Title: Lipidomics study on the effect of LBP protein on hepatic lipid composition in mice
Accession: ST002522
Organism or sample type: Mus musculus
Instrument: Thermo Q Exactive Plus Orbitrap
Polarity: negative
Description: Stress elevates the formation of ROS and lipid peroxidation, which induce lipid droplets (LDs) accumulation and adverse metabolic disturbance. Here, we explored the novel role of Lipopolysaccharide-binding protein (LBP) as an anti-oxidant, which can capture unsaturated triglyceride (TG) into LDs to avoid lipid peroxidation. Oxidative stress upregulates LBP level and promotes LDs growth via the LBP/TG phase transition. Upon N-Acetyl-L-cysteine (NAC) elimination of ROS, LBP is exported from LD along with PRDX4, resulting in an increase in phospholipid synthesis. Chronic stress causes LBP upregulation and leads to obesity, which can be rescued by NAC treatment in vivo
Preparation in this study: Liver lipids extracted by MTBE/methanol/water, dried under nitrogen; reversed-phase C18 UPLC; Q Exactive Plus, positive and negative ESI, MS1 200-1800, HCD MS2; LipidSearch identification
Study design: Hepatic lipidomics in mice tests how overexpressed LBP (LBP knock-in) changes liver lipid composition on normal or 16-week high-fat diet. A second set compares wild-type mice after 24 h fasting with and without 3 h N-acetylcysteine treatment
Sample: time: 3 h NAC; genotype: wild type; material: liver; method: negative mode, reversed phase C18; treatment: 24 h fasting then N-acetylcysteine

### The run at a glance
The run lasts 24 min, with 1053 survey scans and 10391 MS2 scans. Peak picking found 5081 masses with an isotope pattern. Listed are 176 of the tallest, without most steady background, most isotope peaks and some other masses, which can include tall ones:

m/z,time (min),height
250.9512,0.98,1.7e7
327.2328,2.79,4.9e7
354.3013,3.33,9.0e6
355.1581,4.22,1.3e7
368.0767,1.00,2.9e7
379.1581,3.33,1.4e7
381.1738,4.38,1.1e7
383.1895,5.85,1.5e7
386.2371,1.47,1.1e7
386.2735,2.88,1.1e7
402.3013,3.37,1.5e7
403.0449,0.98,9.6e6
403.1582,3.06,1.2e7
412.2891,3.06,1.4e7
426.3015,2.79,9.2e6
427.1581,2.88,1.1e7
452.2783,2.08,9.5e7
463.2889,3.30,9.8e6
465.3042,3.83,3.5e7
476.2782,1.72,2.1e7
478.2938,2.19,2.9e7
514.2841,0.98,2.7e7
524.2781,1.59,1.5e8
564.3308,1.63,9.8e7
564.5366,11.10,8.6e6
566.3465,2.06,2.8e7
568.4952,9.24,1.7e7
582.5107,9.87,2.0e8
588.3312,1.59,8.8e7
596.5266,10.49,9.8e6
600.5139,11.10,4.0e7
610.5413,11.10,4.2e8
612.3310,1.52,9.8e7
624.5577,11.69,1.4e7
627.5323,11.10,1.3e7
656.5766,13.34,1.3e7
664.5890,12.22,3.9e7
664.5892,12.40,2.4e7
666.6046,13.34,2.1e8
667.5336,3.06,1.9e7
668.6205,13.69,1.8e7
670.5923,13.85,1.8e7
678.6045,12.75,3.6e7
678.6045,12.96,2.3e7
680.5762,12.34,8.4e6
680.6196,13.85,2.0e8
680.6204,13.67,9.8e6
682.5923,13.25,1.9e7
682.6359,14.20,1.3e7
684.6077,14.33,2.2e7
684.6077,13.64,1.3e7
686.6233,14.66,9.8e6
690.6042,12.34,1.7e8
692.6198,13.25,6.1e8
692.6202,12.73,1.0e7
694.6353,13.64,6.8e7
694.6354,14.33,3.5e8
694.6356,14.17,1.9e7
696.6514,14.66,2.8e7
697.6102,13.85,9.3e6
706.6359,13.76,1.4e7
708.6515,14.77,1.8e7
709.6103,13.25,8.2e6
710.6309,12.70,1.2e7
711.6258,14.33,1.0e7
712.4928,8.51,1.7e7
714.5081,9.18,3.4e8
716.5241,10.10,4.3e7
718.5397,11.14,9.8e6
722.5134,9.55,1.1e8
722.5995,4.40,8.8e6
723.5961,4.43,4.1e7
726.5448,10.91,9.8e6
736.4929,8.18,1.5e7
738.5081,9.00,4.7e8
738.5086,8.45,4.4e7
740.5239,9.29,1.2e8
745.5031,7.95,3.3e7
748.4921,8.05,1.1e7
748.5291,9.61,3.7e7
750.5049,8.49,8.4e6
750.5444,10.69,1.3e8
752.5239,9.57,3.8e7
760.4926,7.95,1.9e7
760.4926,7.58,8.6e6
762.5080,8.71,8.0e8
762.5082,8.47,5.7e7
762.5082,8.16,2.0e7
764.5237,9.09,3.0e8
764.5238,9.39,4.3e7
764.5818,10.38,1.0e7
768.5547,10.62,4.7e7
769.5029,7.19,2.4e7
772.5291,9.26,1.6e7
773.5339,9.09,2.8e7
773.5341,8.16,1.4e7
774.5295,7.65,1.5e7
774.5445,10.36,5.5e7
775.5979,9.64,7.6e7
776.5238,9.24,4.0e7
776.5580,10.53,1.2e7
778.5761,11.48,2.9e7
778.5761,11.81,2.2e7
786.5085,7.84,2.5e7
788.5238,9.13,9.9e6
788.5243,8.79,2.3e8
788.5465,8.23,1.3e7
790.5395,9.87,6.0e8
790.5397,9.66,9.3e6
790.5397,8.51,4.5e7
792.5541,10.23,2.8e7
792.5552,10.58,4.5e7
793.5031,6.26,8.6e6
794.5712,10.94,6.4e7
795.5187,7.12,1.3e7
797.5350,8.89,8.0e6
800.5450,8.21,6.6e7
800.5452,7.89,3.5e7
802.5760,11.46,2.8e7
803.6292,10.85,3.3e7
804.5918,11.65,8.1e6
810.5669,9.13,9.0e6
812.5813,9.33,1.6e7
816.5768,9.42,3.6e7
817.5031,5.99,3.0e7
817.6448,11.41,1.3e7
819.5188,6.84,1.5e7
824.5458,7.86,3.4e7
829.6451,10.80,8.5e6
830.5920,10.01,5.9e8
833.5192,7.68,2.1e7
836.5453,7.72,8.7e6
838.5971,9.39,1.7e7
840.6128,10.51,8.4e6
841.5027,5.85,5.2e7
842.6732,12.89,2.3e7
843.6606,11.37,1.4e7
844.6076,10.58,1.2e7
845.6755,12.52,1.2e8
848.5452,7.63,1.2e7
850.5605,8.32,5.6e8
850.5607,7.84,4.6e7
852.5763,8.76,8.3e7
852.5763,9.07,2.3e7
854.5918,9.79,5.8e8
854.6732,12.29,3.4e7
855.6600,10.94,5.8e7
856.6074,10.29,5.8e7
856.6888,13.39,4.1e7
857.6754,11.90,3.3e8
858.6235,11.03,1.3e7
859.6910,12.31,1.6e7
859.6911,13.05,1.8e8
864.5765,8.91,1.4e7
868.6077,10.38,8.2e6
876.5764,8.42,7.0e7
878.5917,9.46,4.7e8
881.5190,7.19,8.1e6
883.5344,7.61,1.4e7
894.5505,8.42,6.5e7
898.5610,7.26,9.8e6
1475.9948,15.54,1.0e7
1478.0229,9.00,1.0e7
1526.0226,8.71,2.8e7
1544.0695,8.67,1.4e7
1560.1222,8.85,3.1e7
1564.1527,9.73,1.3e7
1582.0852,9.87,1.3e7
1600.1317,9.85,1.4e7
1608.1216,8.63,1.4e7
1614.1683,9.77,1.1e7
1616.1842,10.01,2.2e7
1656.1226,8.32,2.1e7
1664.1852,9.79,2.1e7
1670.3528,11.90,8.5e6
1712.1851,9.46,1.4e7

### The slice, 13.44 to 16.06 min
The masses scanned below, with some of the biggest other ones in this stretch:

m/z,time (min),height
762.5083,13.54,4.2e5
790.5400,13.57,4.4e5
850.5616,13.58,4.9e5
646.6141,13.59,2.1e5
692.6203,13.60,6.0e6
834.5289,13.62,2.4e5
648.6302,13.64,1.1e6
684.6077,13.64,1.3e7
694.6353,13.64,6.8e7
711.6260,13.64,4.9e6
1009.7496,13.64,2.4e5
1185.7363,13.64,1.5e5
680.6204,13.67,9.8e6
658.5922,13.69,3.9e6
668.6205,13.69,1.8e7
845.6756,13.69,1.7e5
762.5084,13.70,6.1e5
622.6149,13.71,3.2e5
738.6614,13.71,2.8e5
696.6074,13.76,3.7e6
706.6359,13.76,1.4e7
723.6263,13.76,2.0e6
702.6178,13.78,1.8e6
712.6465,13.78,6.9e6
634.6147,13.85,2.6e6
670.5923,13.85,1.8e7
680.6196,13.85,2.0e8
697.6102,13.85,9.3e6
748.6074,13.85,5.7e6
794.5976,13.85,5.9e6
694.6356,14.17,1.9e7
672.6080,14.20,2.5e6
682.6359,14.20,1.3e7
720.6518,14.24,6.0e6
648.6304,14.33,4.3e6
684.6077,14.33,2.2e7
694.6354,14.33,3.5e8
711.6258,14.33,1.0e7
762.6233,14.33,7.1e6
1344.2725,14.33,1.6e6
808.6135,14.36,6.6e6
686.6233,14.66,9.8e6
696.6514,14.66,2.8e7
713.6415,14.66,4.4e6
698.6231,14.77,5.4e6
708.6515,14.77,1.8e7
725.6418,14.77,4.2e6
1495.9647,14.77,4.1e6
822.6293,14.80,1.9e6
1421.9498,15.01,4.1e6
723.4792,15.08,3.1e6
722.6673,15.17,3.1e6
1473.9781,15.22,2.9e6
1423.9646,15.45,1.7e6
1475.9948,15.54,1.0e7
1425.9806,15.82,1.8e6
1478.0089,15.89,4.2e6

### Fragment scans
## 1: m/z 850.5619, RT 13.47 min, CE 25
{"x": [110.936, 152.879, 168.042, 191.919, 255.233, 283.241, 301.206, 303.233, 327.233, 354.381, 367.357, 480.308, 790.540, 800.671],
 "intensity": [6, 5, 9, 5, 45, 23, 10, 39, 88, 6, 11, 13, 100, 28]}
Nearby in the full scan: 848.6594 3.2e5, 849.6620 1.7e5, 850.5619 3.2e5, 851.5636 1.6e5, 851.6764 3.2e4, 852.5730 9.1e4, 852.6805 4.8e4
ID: PC 16:0_22:6, C46H80NO8P, [M+HCOO]-; phosphatidylcholine by its class-specific fragments.
Peak formulas, by exact mass: 255.233 = C16H31O2- | 303.233 = C20H31O2- | 327.233 = C22H31O2- | 367.357 = C24H47O2- | 480.308 = C23H47NO7P- | 790.540 = C45H77NO8P- (loss of C2H4O2)

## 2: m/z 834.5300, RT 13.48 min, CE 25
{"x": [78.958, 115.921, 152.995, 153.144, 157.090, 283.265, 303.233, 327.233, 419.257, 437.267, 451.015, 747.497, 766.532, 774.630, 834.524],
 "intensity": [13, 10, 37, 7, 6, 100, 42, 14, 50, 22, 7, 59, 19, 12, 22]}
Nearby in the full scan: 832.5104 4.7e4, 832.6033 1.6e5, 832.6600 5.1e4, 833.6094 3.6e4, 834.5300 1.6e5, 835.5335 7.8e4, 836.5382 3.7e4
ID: [M-H]- of PS 18:0_22:6, C46H78NO10P (rule-based lipid annotation).
Peak formulas, by exact mass: 152.995 = C3H6O5P- | 283.265 = C18H35O2- | 303.233 = C20H31O2- | 327.233 = C22H31O2- | 419.257 = C21H40O6P- | 437.267 = C21H42O7P- | 747.497 = C43H72O8P- (loss of C3H5NO2) | 834.524 = precursor

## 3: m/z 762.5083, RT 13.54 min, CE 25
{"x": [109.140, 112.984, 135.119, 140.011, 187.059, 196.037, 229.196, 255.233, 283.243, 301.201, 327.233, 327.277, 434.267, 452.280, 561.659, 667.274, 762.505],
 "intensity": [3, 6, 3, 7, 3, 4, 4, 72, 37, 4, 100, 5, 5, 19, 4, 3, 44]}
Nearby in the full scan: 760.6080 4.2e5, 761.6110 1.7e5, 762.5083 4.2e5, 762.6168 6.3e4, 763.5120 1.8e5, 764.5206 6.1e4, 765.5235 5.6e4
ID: The fragments point to phosphatidylethanolamine: PE 16:0_22:6, C43H74NO8P, [M-H]-.
Peak formulas, by exact mass: 140.011 = C2H7NO4P- | 196.037 = C5H11NO5P- | 255.233 = C16H31O2- | 283.243 = C21H31- | 327.233 = C22H31O2- | 434.267 = C21H41NO6P- | 452.280 = C28H38NO4- | 762.505 = precursor

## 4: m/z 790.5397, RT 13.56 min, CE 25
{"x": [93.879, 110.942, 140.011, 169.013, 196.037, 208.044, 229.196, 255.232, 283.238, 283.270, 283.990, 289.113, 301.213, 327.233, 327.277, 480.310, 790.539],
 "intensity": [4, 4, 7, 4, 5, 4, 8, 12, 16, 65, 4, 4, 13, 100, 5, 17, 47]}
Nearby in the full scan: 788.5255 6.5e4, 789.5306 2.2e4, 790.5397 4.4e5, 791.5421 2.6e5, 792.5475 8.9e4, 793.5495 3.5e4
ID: Ion C45H77NO8P-, likely [M-H]- of C45H78NO8P; structure open. Likely class: Glycerophospholipids.
Peak formulas, by exact mass: 140.011 = C2H7NO4P- | 196.037 = C5H11NO5P- | 229.196 = C17H25- | 255.232 = C16H31O2- | 327.233 = C22H31O2- | 480.310 = C23H47NO7P- | 790.539 = precursor

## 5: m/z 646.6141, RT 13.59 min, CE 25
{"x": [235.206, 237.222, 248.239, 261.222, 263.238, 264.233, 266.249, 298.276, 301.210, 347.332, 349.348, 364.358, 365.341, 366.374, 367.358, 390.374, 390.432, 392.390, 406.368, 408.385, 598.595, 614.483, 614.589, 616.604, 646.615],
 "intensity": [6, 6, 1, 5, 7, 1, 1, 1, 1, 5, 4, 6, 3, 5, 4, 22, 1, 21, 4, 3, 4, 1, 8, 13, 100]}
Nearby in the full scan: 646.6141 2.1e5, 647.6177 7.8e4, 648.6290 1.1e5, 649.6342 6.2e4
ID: Composition C42H80NO3-; not identified further.
Peak formulas, by exact mass: 235.206 = C16H27O- | 237.222 = C16H29O- | 261.222 = C18H29O- | 263.238 = C18H31O- | 264.233 = C17H30NO- | 266.249 = C17H32NO- | 347.332 = C24H43O- | 349.348 = C24H45O- | 364.358 = C24H46NO- | 366.374 = C24H48NO- | 367.358 = C24H47O2- | 390.374 = C26H48NO- | 392.390 = C26H50NO- | 406.368 = C26H48NO2- | 408.385 = C26H50NO2- | 614.589 = C41H76NO2- (loss of CH4O) | 616.604 = C41H78NO2- (loss of CH2O) | 646.615 = precursor

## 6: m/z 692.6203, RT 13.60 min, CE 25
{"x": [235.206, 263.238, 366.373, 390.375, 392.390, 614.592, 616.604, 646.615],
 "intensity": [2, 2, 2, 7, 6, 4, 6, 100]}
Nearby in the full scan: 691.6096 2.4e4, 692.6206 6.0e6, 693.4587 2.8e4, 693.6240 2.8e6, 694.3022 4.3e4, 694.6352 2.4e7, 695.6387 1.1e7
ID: Composition C43H82NO5-; not identified further.
Peak formulas, by exact mass: 390.375 = C26H48NO- | 392.390 = C26H50NO- | 616.604 = C41H78NO2- (loss of C2H4O3) | 646.615 = C42H80NO3- (loss of CH2O2)

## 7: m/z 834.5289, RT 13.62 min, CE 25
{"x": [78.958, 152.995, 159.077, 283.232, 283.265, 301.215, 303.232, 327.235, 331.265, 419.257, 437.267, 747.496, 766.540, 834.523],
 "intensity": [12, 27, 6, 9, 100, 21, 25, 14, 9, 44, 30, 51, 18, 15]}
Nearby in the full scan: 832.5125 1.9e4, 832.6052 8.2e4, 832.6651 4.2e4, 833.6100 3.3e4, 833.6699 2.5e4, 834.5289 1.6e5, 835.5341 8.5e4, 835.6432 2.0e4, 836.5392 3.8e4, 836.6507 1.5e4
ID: Composition C46H77NO10P-; not identified further.
Peak formulas, by exact mass: 283.265 = C18H35O2- | 303.232 = C20H31O2- | 419.257 = C21H40O6P- | 437.267 = C21H42O7P- | 747.496 = C43H72O8P- (loss of C3H5NO2) | 834.523 = precursor

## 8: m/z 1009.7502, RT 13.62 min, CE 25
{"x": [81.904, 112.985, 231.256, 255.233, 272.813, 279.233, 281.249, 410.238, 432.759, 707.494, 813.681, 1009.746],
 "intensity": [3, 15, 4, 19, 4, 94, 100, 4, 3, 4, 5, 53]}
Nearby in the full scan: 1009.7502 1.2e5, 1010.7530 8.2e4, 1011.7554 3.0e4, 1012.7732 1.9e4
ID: Ion C58H106O11P-, likely [M-H]- of C58H107O11P; structure open.
Peak formulas, by exact mass: 255.233 = C16H31O2- | 279.233 = C18H31O2- | 281.249 = C18H33O2- | 1009.746 = precursor

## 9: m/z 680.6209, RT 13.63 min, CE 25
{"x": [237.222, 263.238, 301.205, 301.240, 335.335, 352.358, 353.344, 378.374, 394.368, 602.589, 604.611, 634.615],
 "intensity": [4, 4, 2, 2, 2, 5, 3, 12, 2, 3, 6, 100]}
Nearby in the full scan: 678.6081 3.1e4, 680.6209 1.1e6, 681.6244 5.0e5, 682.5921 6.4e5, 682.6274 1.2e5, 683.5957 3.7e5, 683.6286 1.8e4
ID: Composition C42H82NO5-; not identified further.
Peak formulas, by exact mass: 352.358 = C23H46NO- | 378.374 = C25H48NO- | 634.615 = C41H80NO3- (loss of CH2O2)

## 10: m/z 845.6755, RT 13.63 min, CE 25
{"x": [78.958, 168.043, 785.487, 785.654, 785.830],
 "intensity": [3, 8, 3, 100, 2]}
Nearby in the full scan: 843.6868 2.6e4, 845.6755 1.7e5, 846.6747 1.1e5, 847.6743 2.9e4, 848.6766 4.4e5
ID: sphingomyelin; SM 41:1;O2; C46H93N2O6P; [M+HCOO]-. Sum composition; the individual chains are not resolved.
Peak formulas, by exact mass: 168.043 = C4H11NO4P- | 785.654 = C45H90N2O6P- (loss of C2H4O2)

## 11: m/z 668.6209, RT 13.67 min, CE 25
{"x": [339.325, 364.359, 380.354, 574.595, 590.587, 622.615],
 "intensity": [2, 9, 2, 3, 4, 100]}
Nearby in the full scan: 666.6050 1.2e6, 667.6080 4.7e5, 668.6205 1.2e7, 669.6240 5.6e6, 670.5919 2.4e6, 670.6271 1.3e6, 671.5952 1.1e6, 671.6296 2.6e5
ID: Composition C41H82NO5-; not identified further. Likely class: Sphingolipids.
Peak formulas, by exact mass: 364.359 = C24H46NO- | 622.615 = C40H80NO3- (loss of CH2O2)

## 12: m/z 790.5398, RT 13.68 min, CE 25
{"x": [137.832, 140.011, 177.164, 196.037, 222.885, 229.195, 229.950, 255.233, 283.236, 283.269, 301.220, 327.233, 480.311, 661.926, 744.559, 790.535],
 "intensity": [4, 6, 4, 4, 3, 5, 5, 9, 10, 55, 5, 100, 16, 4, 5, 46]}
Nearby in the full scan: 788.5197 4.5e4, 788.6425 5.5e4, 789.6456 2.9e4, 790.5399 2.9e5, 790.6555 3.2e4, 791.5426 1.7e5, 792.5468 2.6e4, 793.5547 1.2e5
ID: Ion C45H77NO8P-, likely [M-H]- of C45H78NO8P; structure open.
Peak formulas, by exact mass: 140.011 = C2H7NO4P- | 177.164 = C13H21- | 196.037 = C5H11NO5P- | 255.233 = C16H31O2- | 327.233 = C22H31O2- | 480.311 = C30H42NO4- | 790.535 = precursor

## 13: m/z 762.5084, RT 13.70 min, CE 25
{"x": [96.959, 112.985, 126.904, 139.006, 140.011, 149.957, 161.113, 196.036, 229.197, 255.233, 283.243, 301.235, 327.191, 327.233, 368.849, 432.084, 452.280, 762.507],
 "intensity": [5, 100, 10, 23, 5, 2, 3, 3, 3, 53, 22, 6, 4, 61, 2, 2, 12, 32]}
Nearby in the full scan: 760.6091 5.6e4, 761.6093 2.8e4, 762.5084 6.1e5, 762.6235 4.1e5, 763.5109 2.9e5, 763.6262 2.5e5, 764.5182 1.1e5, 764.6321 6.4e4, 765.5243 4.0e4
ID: Level 3: PE 16:0_22:6 | C43H74NO8P | [M-H]-.
Peak formulas, by exact mass: 255.233 = C16H31O2- | 283.243 = C21H31- | 327.233 = C22H31O2- | 452.280 = C28H38NO4- | 762.507 = precursor

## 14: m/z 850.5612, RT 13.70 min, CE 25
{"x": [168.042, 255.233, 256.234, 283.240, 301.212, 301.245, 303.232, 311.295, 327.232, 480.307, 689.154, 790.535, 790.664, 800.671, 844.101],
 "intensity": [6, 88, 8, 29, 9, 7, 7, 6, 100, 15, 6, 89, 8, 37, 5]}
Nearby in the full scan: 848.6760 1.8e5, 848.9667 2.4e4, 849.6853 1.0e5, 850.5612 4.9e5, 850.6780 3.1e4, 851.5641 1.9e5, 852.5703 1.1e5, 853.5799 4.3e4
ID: Fragments are those of a phosphatidylcholine. Mass fits PC 16:0_22:6, C46H80NO8P, as [M+HCOO]-.
Peak formulas, by exact mass: 168.042 = C4H11NO4P- | 255.233 = C16H31O2- | 303.232 = C20H31O2- | 311.295 = C20H39O2- | 327.232 = C22H31O2-

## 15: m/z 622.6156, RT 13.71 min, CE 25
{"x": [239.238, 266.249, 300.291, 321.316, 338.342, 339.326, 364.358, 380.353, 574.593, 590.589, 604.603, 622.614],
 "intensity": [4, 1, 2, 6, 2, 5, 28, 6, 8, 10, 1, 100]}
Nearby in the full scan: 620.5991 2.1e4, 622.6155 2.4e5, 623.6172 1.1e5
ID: Comes out with scan 11, and together they fit one molecule, C40H81NO3, as [M+HCOO]- there and [M-H]- here. So this ion is probably C40H80NO3-.
Peak formulas, by exact mass: 239.238 = C16H31O- | 300.291 = C18H38NO2- | 321.316 = C22H41O- | 338.342 = C22H44NO- | 339.326 = C22H43O2- | 364.358 = C24H46NO- | 380.353 = C24H46NO2- | 574.593 = C39H76NO- (loss of CH4O2) | 590.589 = C39H76NO2- (loss of CH4O) | 622.614 = precursor

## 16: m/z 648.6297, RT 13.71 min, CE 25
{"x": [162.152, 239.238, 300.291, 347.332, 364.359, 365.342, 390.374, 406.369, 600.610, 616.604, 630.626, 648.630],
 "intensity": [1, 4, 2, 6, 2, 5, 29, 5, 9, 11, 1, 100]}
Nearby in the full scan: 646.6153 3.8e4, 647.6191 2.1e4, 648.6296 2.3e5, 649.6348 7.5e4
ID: Composition C42H82NO3-; not identified further.
Peak formulas, by exact mass: 239.238 = C16H31O- | 300.291 = C18H38NO2- | 347.332 = C24H43O- | 364.359 = C24H46NO- | 365.342 = C24H45O2- | 390.374 = C26H48NO- | 406.369 = C26H48NO2- | 600.610 = C41H78NO- (loss of CH4O2) | 616.604 = C41H78NO2- (loss of CH4O) | 648.630 = precursor

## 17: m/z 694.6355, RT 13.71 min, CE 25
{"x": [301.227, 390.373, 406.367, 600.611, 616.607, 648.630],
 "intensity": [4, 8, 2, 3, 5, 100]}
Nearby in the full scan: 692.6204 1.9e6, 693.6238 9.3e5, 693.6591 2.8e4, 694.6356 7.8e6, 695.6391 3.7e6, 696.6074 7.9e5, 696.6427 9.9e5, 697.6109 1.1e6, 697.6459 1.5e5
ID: Comes out with scan 16, and the two masses fit one molecule, C42H83NO3, as [M-H]- there and [M+HCOO]- here. So this ion is probably C43H84NO5-.
Peak formulas, by exact mass: 390.373 = C26H48NO- | 648.630 = C42H82NO3- (loss of CH2O2)

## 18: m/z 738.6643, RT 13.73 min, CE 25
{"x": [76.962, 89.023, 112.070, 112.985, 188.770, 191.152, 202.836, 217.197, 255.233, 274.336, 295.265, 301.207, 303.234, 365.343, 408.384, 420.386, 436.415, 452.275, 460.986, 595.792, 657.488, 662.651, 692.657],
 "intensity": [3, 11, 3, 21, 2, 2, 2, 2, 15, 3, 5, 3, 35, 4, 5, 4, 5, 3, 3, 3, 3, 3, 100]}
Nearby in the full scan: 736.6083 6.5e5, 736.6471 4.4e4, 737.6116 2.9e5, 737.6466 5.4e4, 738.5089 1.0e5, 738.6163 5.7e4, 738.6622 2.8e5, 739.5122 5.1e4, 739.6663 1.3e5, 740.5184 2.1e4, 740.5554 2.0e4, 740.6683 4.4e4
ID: Composition C45H88NO6-; not identified further. Likely class: Sphingolipids.
Peak formulas, by exact mass: 89.023 = C3H5O3- | 255.233 = C16H31O2- | 303.234 = C20H31O2- | 365.343 = C24H45O2- | 408.384 = C26H50NO2- | 436.415 = C28H54NO2- | 692.657 = C44H86NO4- (loss of CH2O2)

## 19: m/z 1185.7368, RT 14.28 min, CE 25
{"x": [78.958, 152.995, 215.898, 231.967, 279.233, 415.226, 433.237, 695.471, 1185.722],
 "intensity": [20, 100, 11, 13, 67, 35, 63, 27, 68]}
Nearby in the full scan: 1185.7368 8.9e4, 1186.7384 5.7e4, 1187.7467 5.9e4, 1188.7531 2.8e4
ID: Ion C63H111O16P2-, likely [M-H]- of C63H112O16P2; structure open.
Peak formulas, by exact mass: 78.958 = O3P- | 279.233 = C18H31O2- | 415.226 = C21H36O6P- | 433.237 = C28H33O4- | 1185.722 = precursor
Ranked candidates for C63H112O16P2 [M-H]-: CCCCCC=CCC=CCCCCCCCC(=O)OCC(O)COP(=O)(O)OCC(O)COP(=O)(O)OCC(COC(=O)CCCCCCCC=CCC=CCCCCC)OC(=O)CCCCCCCC=CCC=CCCCCC (0.43) | 1,2,2'-trilinoleoyl-,1'-monolysocardiolipin, CCCCCC=CCC=CCCCCCCCC(=O)OCC(COP(=O)(O)OCC(O)COP(=O)(O)OCC(CO)OC(=O)CCCCCCCC=CCC=CCCCCC)OC(=O)CCCCCCCC=CCC=CCCCCC (0.15) | none of these (0.42)

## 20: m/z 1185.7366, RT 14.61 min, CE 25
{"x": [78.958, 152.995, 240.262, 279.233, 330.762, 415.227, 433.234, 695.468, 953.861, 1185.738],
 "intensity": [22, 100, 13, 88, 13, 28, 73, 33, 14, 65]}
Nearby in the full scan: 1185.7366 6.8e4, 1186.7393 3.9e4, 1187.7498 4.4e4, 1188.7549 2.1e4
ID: Ion C63H111O16P2-, likely [M-H]- of C63H112O16P2; structure open.
Peak formulas, by exact mass: 152.995 = C3H6O5P- | 279.233 = C18H31O2- | 415.227 = C28H31O3- | 1185.738 = precursor
Ranked candidates for C63H112O16P2 [M-H]-: CCCCCC=CCC=CCCCCCCCC(=O)OCC(O)COP(=O)(O)OCC(O)COP(=O)(O)OCC(COC(=O)CCCCCCCC=CCC=CCCCCC)OC(=O)CCCCCCCC=CCC=CCCCCC (0.43) | 1,2,2'-trilinoleoyl-,1'-monolysocardiolipin, CCCCCC=CCC=CCCCCCCCC(=O)OCC(COP(=O)(O)OCC(O)COP(=O)(O)OCC(CO)OC(=O)CCCCCCCC=CCC=CCCCCC)OC(=O)CCCCCCCC=CCC=CCCCCC (0.15) | none of these (0.42)

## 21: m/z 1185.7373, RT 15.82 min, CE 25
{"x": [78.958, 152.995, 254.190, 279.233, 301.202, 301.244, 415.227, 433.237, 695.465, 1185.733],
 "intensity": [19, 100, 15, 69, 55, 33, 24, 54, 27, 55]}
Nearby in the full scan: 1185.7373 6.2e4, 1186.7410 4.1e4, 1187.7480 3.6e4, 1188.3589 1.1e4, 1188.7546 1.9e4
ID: Ion C63H111O16P2-, likely [M-H]- of C63H112O16P2; structure open.
Peak formulas, by exact mass: 152.995 = C3H6O5P- | 279.233 = C18H31O2- | 301.202 = C16H29O5- | 415.227 = C28H31O3- | 433.237 = C28H33O4- | 695.465 = C39H68O8P- | 1185.733 = precursor

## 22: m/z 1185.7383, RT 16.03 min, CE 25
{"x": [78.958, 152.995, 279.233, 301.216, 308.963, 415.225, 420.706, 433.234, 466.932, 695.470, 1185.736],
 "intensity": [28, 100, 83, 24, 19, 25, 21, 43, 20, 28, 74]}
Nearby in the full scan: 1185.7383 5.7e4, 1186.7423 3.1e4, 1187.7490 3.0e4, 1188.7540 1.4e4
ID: Ion C63H111O16P2-, likely [M-H]- of C63H112O16P2; structure open. Likely class: Glycerophospholipids.
Peak formulas, by exact mass: 152.995 = C3H6O5P- | 279.233 = C18H31O2- | 301.216 = C20H29O2- | 415.225 = C21H36O6P- | 695.470 = C43H69O3P2- | 1185.736 = precursor
Ranked candidates for C63H112O16P2 [M-H]-: CCCCCC=CCC=CCCCCCCCC(=O)OCC(O)COP(=O)(O)OCC(O)COP(=O)(O)OCC(COC(=O)CCCCCCCC=CCC=CCCCCC)OC(=O)CCCCCCCC=CCC=CCCCCC (0.43) | 1,2,2'-trilinoleoyl-,1'-monolysocardiolipin, CCCCCC=CCC=CCCCCCCCC(=O)OCC(COP(=O)(O)OCC(O)COP(=O)(O)OCC(CO)OC(=O)CCCCCCCC=CCC=CCCCCC)OC(=O)CCCCCCCC=CCC=CCCCCC (0.15) | none of these (0.42)

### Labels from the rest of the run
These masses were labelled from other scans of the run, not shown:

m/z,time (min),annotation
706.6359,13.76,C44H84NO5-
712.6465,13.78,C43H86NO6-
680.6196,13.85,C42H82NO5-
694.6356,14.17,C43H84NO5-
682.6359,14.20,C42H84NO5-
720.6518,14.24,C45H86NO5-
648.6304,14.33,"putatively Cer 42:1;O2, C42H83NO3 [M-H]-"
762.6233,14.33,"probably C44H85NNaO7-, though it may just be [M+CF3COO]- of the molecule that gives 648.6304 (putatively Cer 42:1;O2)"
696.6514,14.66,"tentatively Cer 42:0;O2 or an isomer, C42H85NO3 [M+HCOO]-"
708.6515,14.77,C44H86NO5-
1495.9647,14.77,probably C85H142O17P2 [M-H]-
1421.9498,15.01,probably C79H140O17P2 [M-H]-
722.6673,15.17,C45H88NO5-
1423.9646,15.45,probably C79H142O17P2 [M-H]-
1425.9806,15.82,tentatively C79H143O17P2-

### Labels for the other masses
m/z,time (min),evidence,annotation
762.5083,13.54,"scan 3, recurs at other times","PE 16:0_22:6, C43H74NO8P [M-H]- (perhaps background, or a peak's tail)"
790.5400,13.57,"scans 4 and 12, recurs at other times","probably C45H78NO8P [M-H]- (perhaps background, or a peak's tail)"
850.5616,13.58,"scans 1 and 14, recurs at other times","PC 16:0_22:6, C46H80NO8P [M+HCOO]- (perhaps background, or a peak's tail)"
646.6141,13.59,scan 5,C42H80NO3-
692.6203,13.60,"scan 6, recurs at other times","C43H82NO5- (perhaps background, or a peak's tail)"
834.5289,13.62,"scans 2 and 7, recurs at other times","PS 18:0_22:6, C46H78NO10P [M-H]- (perhaps background, or a peak's tail)"
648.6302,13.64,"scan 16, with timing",probably [M-H]- of the molecule that gives 694.6353 (C42H83NO3)
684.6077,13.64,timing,probably [M+Cl]- of the molecule that gives 694.6353 (C42H83NO3)
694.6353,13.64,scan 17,"C43H84NO5-, which with 648.6302, 684.6077 and 711.6260 fits [M+HCOO]- of C42H83NO3"
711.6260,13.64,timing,probably [M+NO3]- of the molecule that gives 694.6353 (C42H83NO3)
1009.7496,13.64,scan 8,probably C58H107O11P [M-H]-
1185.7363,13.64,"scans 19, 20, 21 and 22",probably C63H112O16P2 [M-H]-
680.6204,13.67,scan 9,C42H82NO5-
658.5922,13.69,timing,probably [M+Cl]- of the molecule that gives 668.6205 (C40H81NO3)
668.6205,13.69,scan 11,"C41H82NO5-, which with 622.6149 and 658.5922 fits [M+HCOO]- of C40H81NO3"
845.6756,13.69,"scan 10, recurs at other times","SM 41:1;O2, C46H93N2O6P [M+HCOO]- (perhaps background, or a peak's tail)"
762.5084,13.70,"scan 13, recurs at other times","PE 16:0_22:6, C43H74NO8P [M-H]- (perhaps background, or a peak's tail)"
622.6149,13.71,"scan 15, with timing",probably [M-H]- of the molecule that gives 668.6205 (C40H81NO3)
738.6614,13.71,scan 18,C45H88NO6-
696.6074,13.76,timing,probably [M+Cl]- of the molecule that gives 706.6359 (C43H83NO3)
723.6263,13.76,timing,probably [M+NO3]- of the molecule that gives 706.6359 (C43H83NO3)
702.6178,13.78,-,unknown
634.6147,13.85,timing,probably [M-H]- of the molecule that gives 680.6196 (C41H81NO3)
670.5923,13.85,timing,probably [M+Cl]- of the molecule that gives 680.6196 (C41H81NO3)
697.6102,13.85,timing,probably [M+NO3]- of the molecule that gives 680.6196 (C41H81NO3)
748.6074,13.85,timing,probably [M+HCOO+HCOONa]- of the molecule that gives 680.6196 (C41H81NO3)
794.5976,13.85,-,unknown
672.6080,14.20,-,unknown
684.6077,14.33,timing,probably [M+Cl]- of the molecule that gives 648.6304 (putatively Cer 42:1;O2)
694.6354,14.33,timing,probably [M+HCOO]- of the molecule that gives 648.6304 (putatively Cer 42:1;O2)
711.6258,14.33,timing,probably [M+NO3]- of the molecule that gives 648.6304 (putatively Cer 42:1;O2)
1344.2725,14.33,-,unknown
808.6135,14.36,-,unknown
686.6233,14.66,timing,probably [M+Cl]- of the molecule that gives 696.6514 (tentatively Cer 42:0;O2 or an isomer)
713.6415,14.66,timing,probably [M+NO3]- of the molecule that gives 696.6514 (tentatively Cer 42:0;O2 or an isomer)
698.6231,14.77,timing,probably [M+Cl]- of the molecule that gives 708.6515 (C43H85NO3)
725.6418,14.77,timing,probably [M+NO3]- of the molecule that gives 708.6515 (C43H85NO3)
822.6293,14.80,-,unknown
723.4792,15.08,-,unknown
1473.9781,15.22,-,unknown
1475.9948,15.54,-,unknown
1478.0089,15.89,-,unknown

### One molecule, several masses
- At 13.64 min, 4 masses probably come from one molecule, C42H83NO3: 694.6353 [M+HCOO]-, 648.6302 [M-H]-, 684.6077 [M+Cl]- and 711.6260 [M+NO3]-.
- At 13.69 min, 3 masses probably come from one molecule, C40H81NO3: 668.6205 [M+HCOO]-, 622.6149 [M-H]- and 658.5922 [M+Cl]-.
- At 13.76 min, 3 masses probably come from one molecule, C43H83NO3: 706.6359 [M+HCOO]-, 696.6074 [M+Cl]- and 723.6263 [M+NO3]-.
- At 13.85 min, 5 masses probably come from one molecule, C41H81NO3: 680.6196 [M+HCOO]-, 634.6147 [M-H]-, 670.5923 [M+Cl]-, 697.6102 [M+NO3]- and 748.6074 [M+HCOO+HCOONa]-.
- At 14.33 min, 4 masses probably come from one molecule, putatively Cer 42:1;O2 (C42H83NO3): 648.6304 [M-H]-, 694.6354 [M+HCOO]-, 684.6077 [M+Cl]- and 711.6258 [M+NO3]-.
- At 14.66 min, 3 masses probably come from one molecule, tentatively Cer 42:0;O2 or an isomer (C42H85NO3): 696.6514 [M+HCOO]-, 686.6233 [M+Cl]- and 713.6415 [M+NO3]-.
- At 14.77 min, 3 masses probably come from one molecule, C43H85NO3: 708.6515 [M+HCOO]-, 698.6231 [M+Cl]- and 725.6418 [M+NO3]-.